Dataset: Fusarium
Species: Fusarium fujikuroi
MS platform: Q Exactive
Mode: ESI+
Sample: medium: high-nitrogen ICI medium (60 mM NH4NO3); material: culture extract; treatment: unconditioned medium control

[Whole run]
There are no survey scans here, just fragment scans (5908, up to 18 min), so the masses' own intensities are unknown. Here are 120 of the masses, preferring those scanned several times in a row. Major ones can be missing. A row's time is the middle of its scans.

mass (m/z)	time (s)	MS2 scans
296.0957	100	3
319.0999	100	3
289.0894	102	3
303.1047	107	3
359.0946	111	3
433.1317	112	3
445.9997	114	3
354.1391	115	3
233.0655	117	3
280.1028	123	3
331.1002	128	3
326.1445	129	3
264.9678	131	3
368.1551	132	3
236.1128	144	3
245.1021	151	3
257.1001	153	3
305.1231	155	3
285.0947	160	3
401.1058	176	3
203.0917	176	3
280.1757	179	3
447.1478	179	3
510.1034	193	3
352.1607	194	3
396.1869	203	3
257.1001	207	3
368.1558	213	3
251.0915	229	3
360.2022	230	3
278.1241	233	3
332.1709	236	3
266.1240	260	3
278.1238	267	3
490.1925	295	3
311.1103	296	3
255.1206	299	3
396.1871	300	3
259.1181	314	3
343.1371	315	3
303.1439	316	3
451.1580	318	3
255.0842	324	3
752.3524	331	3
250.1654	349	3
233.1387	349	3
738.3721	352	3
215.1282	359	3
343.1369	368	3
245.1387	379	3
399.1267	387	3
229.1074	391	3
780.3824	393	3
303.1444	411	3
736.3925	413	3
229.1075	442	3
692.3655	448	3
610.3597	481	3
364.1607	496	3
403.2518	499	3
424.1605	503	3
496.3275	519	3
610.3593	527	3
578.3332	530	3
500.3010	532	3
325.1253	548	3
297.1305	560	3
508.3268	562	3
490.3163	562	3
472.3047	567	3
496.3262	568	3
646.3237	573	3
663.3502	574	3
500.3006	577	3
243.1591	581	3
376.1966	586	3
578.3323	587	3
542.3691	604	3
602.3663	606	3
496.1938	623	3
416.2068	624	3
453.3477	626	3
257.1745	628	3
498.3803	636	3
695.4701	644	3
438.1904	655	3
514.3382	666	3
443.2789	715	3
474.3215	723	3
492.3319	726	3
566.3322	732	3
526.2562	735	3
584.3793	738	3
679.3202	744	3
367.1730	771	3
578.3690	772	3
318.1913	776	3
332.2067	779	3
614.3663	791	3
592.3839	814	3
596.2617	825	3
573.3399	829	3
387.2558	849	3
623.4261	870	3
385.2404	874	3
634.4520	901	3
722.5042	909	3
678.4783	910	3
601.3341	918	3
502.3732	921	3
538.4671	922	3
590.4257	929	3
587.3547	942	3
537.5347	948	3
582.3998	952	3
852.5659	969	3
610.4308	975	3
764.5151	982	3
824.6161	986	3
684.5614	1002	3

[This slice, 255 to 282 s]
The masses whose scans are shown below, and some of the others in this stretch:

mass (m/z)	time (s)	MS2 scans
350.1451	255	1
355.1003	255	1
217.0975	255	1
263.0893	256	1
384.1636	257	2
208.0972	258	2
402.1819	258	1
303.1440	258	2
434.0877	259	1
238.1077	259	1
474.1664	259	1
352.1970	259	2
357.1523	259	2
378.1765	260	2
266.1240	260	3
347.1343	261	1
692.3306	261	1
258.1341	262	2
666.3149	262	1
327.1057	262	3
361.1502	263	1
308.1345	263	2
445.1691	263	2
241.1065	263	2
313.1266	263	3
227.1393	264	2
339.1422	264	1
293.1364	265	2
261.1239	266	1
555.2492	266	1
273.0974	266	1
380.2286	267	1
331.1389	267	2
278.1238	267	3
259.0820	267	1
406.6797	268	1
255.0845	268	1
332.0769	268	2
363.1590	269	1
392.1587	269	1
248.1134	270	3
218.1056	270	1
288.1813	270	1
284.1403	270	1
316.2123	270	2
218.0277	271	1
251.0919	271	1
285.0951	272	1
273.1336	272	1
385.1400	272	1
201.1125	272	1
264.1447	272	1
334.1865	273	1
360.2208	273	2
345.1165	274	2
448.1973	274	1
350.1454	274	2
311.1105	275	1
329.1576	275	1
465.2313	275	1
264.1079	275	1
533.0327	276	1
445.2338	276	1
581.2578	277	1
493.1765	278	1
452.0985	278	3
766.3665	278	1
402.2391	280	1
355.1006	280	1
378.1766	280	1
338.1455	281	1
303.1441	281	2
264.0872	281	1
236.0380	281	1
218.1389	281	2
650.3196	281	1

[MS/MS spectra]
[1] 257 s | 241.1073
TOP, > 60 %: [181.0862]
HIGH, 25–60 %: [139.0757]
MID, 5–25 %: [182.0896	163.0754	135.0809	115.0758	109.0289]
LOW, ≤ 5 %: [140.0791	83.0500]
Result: Best ion formula, uncertain: C12H17O5+. Confidence 0.61.
Peaks:
  109.0289 C6H5O2+ loss of C6H12O3
  115.0758 C6H11O2+ loss of C6H6O3
  135.0809 C9H11O+ loss of C3H6O4
  139.0757 C8H11O2+ loss of C4H6O3
  163.0754 C10H11O2+ loss of C2H6O3
  181.0862 C10H13O3+ loss of C2H4O2

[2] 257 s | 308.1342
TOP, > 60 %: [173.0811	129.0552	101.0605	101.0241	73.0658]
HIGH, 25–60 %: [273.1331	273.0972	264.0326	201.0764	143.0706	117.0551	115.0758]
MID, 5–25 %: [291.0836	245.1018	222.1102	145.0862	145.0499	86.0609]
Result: Best ion formula, uncertain: C12H22NO8+. This scan alone may not settle the call. Confidence 0.54.
Peaks:
  73.0658 C4H9O+
  101.0241 C4H5O3+
  101.0605 C5H9O2+
  115.0758 C6H11O2+ loss of C6H11NO6
  117.0551 C5H9O3+ loss of C7H13NO5
  129.0552 C6H9O3+ loss of C6H13NO5
  145.0499 C6H9O4+ loss of C6H13NO4
  145.0862 C7H13O3+ loss of C5H9NO5
  173.0811 C8H13O4+ loss of C4H9NO4
  201.0764 C9H13O5+ loss of C3H9NO3
  245.1018 C11H17O6+ loss of CH5NO2
  273.0972 C12H17O7+ loss of H2O + NH3

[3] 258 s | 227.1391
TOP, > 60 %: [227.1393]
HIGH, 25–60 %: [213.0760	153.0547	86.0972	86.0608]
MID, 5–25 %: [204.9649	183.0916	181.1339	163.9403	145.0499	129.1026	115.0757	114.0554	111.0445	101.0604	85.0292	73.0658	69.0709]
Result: C11H19N2O3+; most likely C11H18N2O3 as [M+H]+. No structure assigned. Confidence 0.95.
Peaks:
  69.0709 C5H9+ loss of C6H10N2O3
  73.0658 C4H9O+ loss of C7H10N2O2
  85.0292 C4H5O2+ loss of C7H14N2O
  86.0608 C4H8NO+ loss of C7H11NO2
  86.0972 C5H12N+ loss of C6H7NO3
  101.0604 C5H9O2+ loss of C6H10N2O
  111.0445 C6H7O2+ loss of C5H12N2O
  114.0554 C5H8NO2+ loss of C6H11NO
  115.0757 C6H11O2+ loss of C5H8N2O
  129.1026 C6H13N2O+ loss of C5H6O2
  153.0547 C8H9O3+ loss of C3H10N2
  181.1339 C10H17N2O+ loss of CH2O2
  227.1393 C11H19N2O3+ precursor
Ranked candidates for C11H18N2O3 [M+H]+:
  CCC(C)C1NC(=O)C2C(O)CCN2C1=O (0.06)
  CCC(C)C1NC(=O)C2CC(O)CN2C1=O (0.05)
  CCC(C)C1NC(=O)C2CCC(O)N2C1=O (0.03)
  not listed (0.86)

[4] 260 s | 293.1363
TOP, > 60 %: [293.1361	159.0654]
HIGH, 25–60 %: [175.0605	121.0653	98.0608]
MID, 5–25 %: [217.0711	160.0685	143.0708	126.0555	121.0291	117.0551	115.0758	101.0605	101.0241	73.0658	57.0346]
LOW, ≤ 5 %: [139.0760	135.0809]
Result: Small ions: 117.0551 C5H9O3+, 101.0605 C5H9O2+, 101.0241 C4H5O3+, 98.0608 C5H8NO+, 73.0658 C4H9O+.

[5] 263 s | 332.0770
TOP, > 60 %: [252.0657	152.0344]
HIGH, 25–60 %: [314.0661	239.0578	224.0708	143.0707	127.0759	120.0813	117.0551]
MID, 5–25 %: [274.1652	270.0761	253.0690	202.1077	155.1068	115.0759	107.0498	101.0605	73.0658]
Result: Formula C16H13NO7 ([M+H]+), rings plus double bonds: 11. No structure assigned.
Peaks:
  107.0498 C7H7O+
  120.0813 C8H10N+
  152.0344 C7H6NO3+ loss of C9H8O4
  224.0708 C14H10NO2+ loss of C2H4O5
  239.0578 C14H9NO3+•
  252.0657 C15H10NO3+ loss of CH4O4
  270.0761 C15H12NO4+ loss of CH2O3
  314.0661 C16H12NO6+ loss of H2O

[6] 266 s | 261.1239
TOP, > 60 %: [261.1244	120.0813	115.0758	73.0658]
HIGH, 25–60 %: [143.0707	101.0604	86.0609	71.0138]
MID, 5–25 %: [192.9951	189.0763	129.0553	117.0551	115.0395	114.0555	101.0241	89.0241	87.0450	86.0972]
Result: C14H17N2O3+; most likely C14H16N2O3 as [M+H]+. No structure assigned. Confidence 0.96.
Peaks:
  71.0138 C3H3O2+ loss of C11H14N2O
  73.0658 C4H9O+ loss of C10H8N2O2
  86.0609 C4H8NO+ loss of C10H9NO2
  86.0972 C5H12N+ loss of C9H5NO3
  87.0450 C4H7O2+ loss of C10H10N2O
  89.0241 C3H5O3+ loss of C11H12N2
  101.0241 C4H5O3+ loss of C10H12N2
  101.0604 C5H9O2+ loss of C9H8N2O
  114.0555 C5H8NO2+ loss of C9H9NO
  115.0395 C5H7O3+ loss of C9H10N2
  115.0758 C6H11O2+ loss of C8H6N2O
  117.0551 C5H9O3+ loss of C9H8N2
  120.0813 C8H10N+ loss of C6H7NO3
  129.0553 C6H9O3+ loss of C8H8N2
  261.1244 C14H17N2O3+ precursor
Ranked candidates for C14H16N2O3 [M+H]+:
  cyclo(Phe-4-Hyp), O=C1C(Cc2ccccc2)N=C(O)C2CC(O)CN12 (0.13)
  cyclo(-L-Phe-D-6-Hyp), O=C1C(Cc2ccccc2)N=C(O)C2(O)CCCN12 (0.13)
  not listed (0.74)

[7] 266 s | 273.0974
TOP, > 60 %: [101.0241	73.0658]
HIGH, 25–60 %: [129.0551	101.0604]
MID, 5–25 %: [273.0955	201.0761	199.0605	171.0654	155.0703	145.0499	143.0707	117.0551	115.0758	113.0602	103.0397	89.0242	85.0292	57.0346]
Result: The ion is C12H17O7+. Confidence 0.99.
Peaks:
  57.0346 C3H5O+
  73.0658 C4H9O+
  85.0292 C4H5O2+ loss of C8H12O5
  89.0242 C3H5O3+ loss of C9H12O4
  101.0241 C4H5O3+ loss of C8H12O4
  101.0604 C5H9O2+ loss of C7H8O5
  103.0397 C4H7O3+ loss of C8H10O4
  113.0602 C6H9O2+ loss of C6H8O5
  115.0758 C6H11O2+ loss of C6H6O5
  117.0551 C5H9O3+ loss of C7H8O4
  129.0551 C6H9O3+ loss of C6H8O4
  145.0499 C6H9O4+ loss of C6H8O3
  155.0703 C8H11O3+ loss of C4H6O4
  171.0654 C8H11O4+ loss of C4H6O3
  199.0605 C9H11O5+ loss of C3H6O2
  201.0761 C9H13O5+ loss of C3H4O2
  273.0955 C12H17O7+ precursor

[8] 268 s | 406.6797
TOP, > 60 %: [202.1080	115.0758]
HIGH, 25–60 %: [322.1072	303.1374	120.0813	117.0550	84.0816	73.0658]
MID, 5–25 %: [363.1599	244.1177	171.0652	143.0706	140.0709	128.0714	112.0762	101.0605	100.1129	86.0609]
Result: Small ions: 128.0714 C6H10NO2+, 120.0813 C8H10N+, 117.0550 C5H9O3+, 112.0762 C6H10NO+, 101.0605 C5H9O2+, 100.1129 C6H14N+, 86.0609 C4H8NO+, 84.0816 C5H10N+, 73.0658 C4H9O+. Often a marker: 120.0813 (phenylalanine immonium), 84.0816 (lysine or pipecolate immonium); isomers are possible.

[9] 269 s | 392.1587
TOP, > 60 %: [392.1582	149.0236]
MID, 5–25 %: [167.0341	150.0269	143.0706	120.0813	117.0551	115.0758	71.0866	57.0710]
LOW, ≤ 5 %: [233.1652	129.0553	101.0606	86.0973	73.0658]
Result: Small ions: 120.0813 C8H10N+, 117.0551 C5H9O3+, 71.0866 C5H11+.

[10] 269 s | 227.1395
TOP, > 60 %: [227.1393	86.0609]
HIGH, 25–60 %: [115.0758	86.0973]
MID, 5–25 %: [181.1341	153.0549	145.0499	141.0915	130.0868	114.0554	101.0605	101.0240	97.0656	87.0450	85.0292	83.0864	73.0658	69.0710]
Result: C11H19N2O3+; most likely C11H18N2O3 as [M+H]+. No structure assigned. Confidence 0.95. Likely class: Carboxylic acids and derivatives.
Peaks:
  69.0710 C5H9+ loss of C6H10N2O3
  73.0658 C4H9O+ loss of C7H10N2O2
  83.0864 C6H11+ loss of C5H8N2O3
  85.0292 C4H5O2+ loss of C7H14N2O
  86.0609 C4H8NO+ loss of C7H11NO2
  86.0973 C5H12N+ loss of C6H7NO3
  87.0450 C4H7O2+ loss of C7H12N2O
  97.0656 C6H9O+ loss of C5H10N2O2
  101.0240 C4H5O3+ loss of C7H14N2
  101.0605 C5H9O2+ loss of C6H10N2O
  114.0554 C5H8NO2+ loss of C6H11NO
  115.0758 C6H11O2+ loss of C5H8N2O
  130.0868 C6H12NO2+ loss of C5H7NO
  141.0915 C8H13O2+ loss of C3H6N2O
  153.0549 C8H9O3+ loss of C3H10N2
  181.1341 C10H17N2O+ loss of CH2O2
  227.1393 C11H19N2O3+ precursor
Ranked candidates for C11H18N2O3 [M+H]+:
  CCC(C)C1NC(=O)C2C(O)CCN2C1=O (0.06)
  CCC(C)C1NC(=O)C2CC(O)CN2C1=O (0.05)
  CCC(C)C1NC(=O)C2CCC(O)N2C1=O (0.03)
  not listed (0.86)

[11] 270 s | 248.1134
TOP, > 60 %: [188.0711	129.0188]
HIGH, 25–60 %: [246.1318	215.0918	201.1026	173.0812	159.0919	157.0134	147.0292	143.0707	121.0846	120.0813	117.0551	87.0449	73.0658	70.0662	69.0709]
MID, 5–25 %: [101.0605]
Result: Precursor loses C2H5NO2 to 173.0812. Small ions: 117.0551 C5H9O3+, 101.0605 C5H9O2+, 87.0449 C4H7O2+, 73.0658 C4H9O+, 70.0662 C4H8N+, 69.0709 C5H9+. Often a marker: 70.0662 (proline immonium); isomers are possible.

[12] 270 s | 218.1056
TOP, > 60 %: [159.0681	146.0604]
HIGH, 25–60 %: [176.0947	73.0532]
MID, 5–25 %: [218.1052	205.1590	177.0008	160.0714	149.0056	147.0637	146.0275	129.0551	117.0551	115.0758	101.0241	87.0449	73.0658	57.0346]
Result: Precursor loses C2H2O to 176.0947. Small ions: 73.0658 C4H9O+.

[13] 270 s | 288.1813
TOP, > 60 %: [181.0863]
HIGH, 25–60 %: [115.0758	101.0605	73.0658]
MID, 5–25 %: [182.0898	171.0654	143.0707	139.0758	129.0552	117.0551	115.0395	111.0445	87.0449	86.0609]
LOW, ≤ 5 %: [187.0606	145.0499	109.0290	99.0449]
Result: Small ions: 129.0552 C6H9O3+, 117.0551 C5H9O3+, 115.0758 C6H11O2+, 115.0395 C5H7O3+, 111.0445 C6H7O2+, 101.0605 C5H9O2+, 87.0449 C4H7O2+, 86.0609 C4H8NO+, 73.0658 C4H9O+. Tentative formulas, best first: C14H26NO5+ 0.34.

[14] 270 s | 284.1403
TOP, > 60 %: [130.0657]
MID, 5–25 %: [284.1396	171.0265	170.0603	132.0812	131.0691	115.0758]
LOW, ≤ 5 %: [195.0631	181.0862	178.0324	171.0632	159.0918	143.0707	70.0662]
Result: C16H17N3O2, [M+H]+: cyclo(L-Trp-L-Pro) or an isomer (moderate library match). O=C1NC(Cc2c[nH]c3ccccc23)C(=O)N2CCCC12.
Peaks:
  130.0657 C9H8N+ loss of C7H10N2O2
  132.0812 C9H10N+ loss of C7H8N2O2
  159.0918 C10H11N2+ loss of C6H7NO2
  170.0603 C11H8NO+ loss of C5H10N2O
  284.1396 C16H18N3O2+ precursor

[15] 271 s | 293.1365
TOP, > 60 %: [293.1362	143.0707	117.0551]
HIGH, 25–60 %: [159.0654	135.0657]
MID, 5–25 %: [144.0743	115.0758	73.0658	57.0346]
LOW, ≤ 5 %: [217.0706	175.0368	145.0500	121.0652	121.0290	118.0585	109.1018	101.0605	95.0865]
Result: Small ions: 117.0551 C5H9O3+, 109.1018 C8H13+, 73.0658 C4H9O+, 57.0346 C3H5O+. Tentative formulas, best first: C16H21O5+ 0.22.

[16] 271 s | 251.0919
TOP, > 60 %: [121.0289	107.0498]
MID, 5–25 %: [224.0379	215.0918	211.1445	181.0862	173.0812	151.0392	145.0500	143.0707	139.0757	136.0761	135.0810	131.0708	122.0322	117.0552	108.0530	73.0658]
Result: Best ion formula, uncertain: C13H15O5+. This scan alone may not settle the call. Confidence 0.70.
Peaks:
  73.0658 C4H9O+ loss of C9H6O4
  107.0498 C7H7O+ loss of C6H8O4
  117.0552 C5H9O3+ loss of C8H6O2
  121.0289 C7H5O2+ loss of C6H10O3
  131.0708 C6H11O3+ loss of C7H4O2
  135.0810 C9H11O+ loss of C4H4O4
  139.0757 C8H11O2+ loss of C5H4O3
  145.0500 C6H9O4+ loss of C7H6O
  151.0392 C8H7O3+ loss of C5H8O2
  181.0862 C10H13O3+ loss of C3H2O2

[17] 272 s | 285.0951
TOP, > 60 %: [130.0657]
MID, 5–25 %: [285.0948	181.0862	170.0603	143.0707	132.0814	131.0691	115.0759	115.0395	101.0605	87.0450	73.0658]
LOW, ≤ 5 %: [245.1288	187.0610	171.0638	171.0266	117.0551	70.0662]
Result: Small ions: 132.0814 C9H10N+, 130.0657 C9H8N+, 115.0759 C6H11O2+, 115.0395 C5H7O3+, 101.0605 C5H9O2+, 87.0450 C4H7O2+, 73.0658 C4H9O+. Often a marker: 130.0657 (indole methylene); isomers are possible.

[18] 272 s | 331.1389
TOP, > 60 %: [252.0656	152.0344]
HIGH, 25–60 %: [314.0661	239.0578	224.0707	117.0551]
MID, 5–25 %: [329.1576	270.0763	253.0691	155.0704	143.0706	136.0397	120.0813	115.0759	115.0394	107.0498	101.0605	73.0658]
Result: Small ions: 120.0813 C8H10N+, 117.0551 C5H9O3+, 115.0759 C6H11O2+, 115.0394 C5H7O3+, 107.0498 C7H7O+, 101.0605 C5H9O2+, 73.0658 C4H9O+. Often a marker: 120.0813 (phenylalanine immonium); isomers are possible.

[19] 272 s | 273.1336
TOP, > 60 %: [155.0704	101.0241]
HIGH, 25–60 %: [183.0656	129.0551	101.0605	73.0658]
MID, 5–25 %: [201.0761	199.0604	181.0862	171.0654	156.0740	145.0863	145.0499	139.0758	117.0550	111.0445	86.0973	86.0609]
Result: Small ions: 117.0550 C5H9O3+, 111.0445 C6H7O2+, 101.0605 C5H9O2+, 101.0241 C4H5O3+, 86.0973 C5H12N+, 86.0609 C4H8NO+, 73.0658 C4H9O+.

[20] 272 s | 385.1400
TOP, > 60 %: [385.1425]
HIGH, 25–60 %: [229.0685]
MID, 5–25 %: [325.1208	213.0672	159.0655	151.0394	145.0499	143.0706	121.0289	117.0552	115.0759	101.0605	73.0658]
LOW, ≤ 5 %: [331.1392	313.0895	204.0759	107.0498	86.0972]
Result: Precursor loses C2H4O2 to 325.1208. Small ions: 117.0552 C5H9O3+, 115.0759 C6H11O2+, 107.0498 C7H7O+, 101.0605 C5H9O2+, 86.0972 C5H12N+, 73.0658 C4H9O+. Often a marker: 86.0972 (leucine or isoleucine immonium); isomers are possible.

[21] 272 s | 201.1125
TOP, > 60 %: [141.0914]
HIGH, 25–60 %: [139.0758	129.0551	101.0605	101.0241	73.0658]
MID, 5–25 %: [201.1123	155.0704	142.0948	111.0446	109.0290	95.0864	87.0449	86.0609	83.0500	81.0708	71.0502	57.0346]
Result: The ion is C10H17O4+. Confidence 0.97.
Peaks:
  57.0346 C3H5O+ loss of C7H12O3
  71.0502 C4H7O+ loss of C6H10O3
  73.0658 C4H9O+ loss of C6H8O3
  81.0708 C6H9+ loss of C4H8O4
  83.0500 C5H7O+ loss of C5H10O3
  87.0449 C4H7O2+ loss of C6H10O2
  95.0864 C7H11+ loss of C3H6O4
  101.0241 C4H5O3+ loss of C6H12O
  101.0605 C5H9O2+ loss of C5H8O2
  109.0290 C6H5O2+
  111.0446 C6H7O2+ loss of C4H10O2
  129.0551 C6H9O3+ loss of C4H8O
  139.0758 C8H11O2+ loss of C2H6O2
  141.0914 C8H13O2+ loss of C2H4O2
  155.0704 C8H11O3+ loss of C2H6O
  201.1123 C10H17O4+ precursor
Ranked candidates for C10H16O4 [M+H]+:
  1,6-dioxacyclododecane-7,12-dione, O=C1CCCCC(=O)OCCCCO1 (0.10)
  not listed (0.90)

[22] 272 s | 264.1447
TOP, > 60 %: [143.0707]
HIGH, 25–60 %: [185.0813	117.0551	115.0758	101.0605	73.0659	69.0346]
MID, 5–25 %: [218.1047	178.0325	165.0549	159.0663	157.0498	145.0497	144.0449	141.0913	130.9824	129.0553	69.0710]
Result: Precursor loses C2H6O to 218.1047. Tentative formulas, best first: C11H22NO6+ 0.50. Assuming C11H22NO6+: fragment formulas: 185.0813 C9H13O4+, 165.0549 C9H9O3+, 159.0663 C7H11O4+, 145.0497 C6H9O4+, 144.0449 C9H6NO+, 141.0913 C8H13O2+, 129.0553 C6H9O3+, 117.0551 C5H9O3+, 115.0758 C6H11O2+, 101.0605 C5H9O2+, 73.0659 C4H9O+, 69.0710 C5H9+, 69.0346 C4H5O+.

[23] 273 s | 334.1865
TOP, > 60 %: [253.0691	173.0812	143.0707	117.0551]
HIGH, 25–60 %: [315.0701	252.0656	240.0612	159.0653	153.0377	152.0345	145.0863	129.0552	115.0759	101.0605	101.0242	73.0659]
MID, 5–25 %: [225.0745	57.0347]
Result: Small ions: 129.0552 C6H9O3+, 117.0551 C5H9O3+, 115.0759 C6H11O2+, 101.0605 C5H9O2+, 101.0242 C4H5O3+, 73.0659 C4H9O+.

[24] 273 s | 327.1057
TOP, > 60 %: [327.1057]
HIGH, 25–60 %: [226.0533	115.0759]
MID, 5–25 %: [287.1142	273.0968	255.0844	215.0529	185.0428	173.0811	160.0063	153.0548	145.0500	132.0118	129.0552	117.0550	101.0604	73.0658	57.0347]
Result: Small ions: 129.0552 C6H9O3+, 117.0550 C5H9O3+, 115.0759 C6H11O2+, 101.0604 C5H9O2+, 73.0658 C4H9O+.

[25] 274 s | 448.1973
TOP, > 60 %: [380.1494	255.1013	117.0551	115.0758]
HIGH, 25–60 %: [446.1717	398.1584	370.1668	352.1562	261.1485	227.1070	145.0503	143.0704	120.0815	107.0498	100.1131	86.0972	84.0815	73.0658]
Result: C23H30NO8+; most likely C23H29NO8 as [M+H]+. No structure assigned. Confidence 0.94.
Peaks:
  73.0658 C4H9O+
  84.0815 C5H10N+
  86.0972 C5H12N+
  100.1131 C6H14N+
  107.0498 C7H7O+
  115.0758 C6H11O2+
  117.0551 C5H9O3+
  120.0815 C8H10N+
  145.0503 C6H9O4+
  227.1070 C15H15O2+
  255.1013 C16H15O3+ loss of C7H15NO5
  261.1485 C16H21O3+ loss of C7H9NO5
  352.1562 C21H22NO4+
  370.1668 C21H24NO5+ loss of C2H6O3
  380.1494 C22H22NO5+

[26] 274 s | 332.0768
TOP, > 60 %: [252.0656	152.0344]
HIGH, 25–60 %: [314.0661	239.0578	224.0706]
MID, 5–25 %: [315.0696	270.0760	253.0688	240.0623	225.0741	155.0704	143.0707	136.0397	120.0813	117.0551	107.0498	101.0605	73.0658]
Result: Formula C16H13NO7 ([M+H]+), rings plus double bonds: 11. No structure assigned.
Peaks:
  107.0498 C7H7O+
  120.0813 C8H10N+
  136.0397 C7H6NO2+ loss of C9H8O5
  152.0344 C7H6NO3+ loss of C9H8O4
  224.0706 C14H10NO2+ loss of C2H4O5
  239.0578 C14H9NO3+•
  252.0656 C15H10NO3+ loss of CH4O4
  270.0760 C15H12NO4+ loss of CH2O3
  314.0661 C16H12NO6+ loss of H2O

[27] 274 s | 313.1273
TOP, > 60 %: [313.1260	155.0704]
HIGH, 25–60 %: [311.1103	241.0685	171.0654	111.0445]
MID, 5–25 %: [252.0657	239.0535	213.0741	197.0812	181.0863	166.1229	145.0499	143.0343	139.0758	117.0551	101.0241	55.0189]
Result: Precursor loses C5H8O4 to 181.0863. Small ions: 117.0551 C5H9O3+, 111.0445 C6H7O2+, 101.0241 C4H5O3+, 55.0189 C3H3O+. Tentative formulas, best first: C15H21O7+ 0.34.

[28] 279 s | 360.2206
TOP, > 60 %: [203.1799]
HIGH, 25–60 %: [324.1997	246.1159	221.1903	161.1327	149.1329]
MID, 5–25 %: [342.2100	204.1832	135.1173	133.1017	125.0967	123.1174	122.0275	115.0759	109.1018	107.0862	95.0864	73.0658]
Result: C18H34NO4S+; most likely C18H33NO4S as [M+H]+. No structure assigned. Confidence 0.82.
Peaks:
  73.0658 C4H9O+
  95.0864 C7H11+
  107.0862 C8H11+
  109.1018 C8H13+
  115.0759 C6H11O2+
  122.0275 C3H8NO2S+
  123.1174 C9H15+
  125.0967 C8H13O+
  133.1017 C10H13+
  135.1173 C10H15+
  149.1329 C11H17+
  161.1327 C12H17+
  203.1799 C15H23+
  221.1903 C15H25O+ loss of C3H9NO3S
  246.1159 C11H20NO3S+ loss of C7H14O
  324.1997 C18H30NO2S+ loss of 2 H2O
  342.2100 C18H32NO3S+ loss of H2O

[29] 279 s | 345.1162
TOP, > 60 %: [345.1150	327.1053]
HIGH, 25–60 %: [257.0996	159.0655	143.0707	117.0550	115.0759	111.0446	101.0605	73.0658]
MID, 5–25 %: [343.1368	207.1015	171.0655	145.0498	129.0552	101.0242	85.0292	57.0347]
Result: Small ions: 129.0552 C6H9O3+, 117.0550 C5H9O3+, 115.0759 C6H11O2+, 111.0446 C6H7O2+, 101.0605 C5H9O2+, 101.0242 C4H5O3+, 85.0292 C4H5O2+, 73.0658 C4H9O+.

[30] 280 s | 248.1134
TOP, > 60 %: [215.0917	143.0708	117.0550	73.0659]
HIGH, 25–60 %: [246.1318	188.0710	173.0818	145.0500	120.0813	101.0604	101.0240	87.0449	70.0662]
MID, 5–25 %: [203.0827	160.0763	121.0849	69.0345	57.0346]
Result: Precursor loses C2H5NO2 to 173.0818. Small ions: 117.0550 C5H9O3+, 101.0604 C5H9O2+, 101.0240 C4H5O3+, 87.0449 C4H7O2+, 73.0659 C4H9O+, 70.0662 C4H8N+, 69.0345 C4H5O+, 57.0346 C3H5O+. Often a marker: 70.0662 (proline immonium); isomers are possible. Tentative formulas, best first: C10H18NO6+ 0.45.

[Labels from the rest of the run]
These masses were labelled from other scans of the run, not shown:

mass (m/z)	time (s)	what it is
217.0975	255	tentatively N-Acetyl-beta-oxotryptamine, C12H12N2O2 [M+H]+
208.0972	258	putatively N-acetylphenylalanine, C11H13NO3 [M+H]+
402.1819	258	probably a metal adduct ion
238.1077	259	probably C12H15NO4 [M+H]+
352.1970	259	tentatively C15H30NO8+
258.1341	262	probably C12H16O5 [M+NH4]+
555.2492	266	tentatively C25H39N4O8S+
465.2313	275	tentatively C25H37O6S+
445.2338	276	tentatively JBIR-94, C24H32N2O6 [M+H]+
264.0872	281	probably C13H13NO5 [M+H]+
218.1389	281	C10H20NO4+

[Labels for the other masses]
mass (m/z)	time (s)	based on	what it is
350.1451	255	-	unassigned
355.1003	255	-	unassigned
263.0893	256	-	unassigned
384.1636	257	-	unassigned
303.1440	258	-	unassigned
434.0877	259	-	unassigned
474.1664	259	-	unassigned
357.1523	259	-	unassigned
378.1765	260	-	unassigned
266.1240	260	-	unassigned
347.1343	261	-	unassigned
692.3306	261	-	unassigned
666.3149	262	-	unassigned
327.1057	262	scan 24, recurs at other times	unassigned (perhaps background, or a peak's tail)
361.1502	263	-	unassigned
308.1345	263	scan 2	tentatively C12H22NO8+
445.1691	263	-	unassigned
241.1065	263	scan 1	tentatively C12H17O5+
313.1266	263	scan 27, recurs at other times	unassigned (perhaps background, or a peak's tail)
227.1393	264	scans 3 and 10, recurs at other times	probably C11H18N2O3 [M+H]+ (perhaps background, or a peak's tail)
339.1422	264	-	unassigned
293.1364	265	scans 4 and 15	unassigned
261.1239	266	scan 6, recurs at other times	probably C14H16N2O3 [M+H]+ (perhaps background, or a peak's tail)
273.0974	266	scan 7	C12H17O7+
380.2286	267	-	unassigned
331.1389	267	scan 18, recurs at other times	unassigned (perhaps background, or a peak's tail)
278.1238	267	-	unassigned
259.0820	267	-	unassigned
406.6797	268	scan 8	unassigned
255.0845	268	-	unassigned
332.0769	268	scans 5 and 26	probably C16H13NO7 [M+H]+
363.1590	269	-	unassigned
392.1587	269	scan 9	unassigned
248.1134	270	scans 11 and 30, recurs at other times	unassigned (perhaps background, or a peak's tail)
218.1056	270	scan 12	unassigned
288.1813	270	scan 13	unassigned
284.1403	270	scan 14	tentatively cyclo(L-Trp-L-Pro) or an isomer, C16H17N3O2 [M+H]+
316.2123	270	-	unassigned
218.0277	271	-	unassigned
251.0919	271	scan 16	tentatively C13H15O5+
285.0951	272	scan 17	unassigned
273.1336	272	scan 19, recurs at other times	unassigned (perhaps background, or a peak's tail)
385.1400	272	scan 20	unassigned
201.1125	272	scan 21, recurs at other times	C10H17O4+ (perhaps background, or a peak's tail)
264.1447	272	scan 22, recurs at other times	unassigned (perhaps background, or a peak's tail)
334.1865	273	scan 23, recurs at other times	unassigned (perhaps background, or a peak's tail)
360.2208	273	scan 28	probably C18H33NO4S [M+H]+
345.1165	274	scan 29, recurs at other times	unassigned (perhaps background, or a peak's tail)
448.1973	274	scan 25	probably C23H29NO8 [M+H]+
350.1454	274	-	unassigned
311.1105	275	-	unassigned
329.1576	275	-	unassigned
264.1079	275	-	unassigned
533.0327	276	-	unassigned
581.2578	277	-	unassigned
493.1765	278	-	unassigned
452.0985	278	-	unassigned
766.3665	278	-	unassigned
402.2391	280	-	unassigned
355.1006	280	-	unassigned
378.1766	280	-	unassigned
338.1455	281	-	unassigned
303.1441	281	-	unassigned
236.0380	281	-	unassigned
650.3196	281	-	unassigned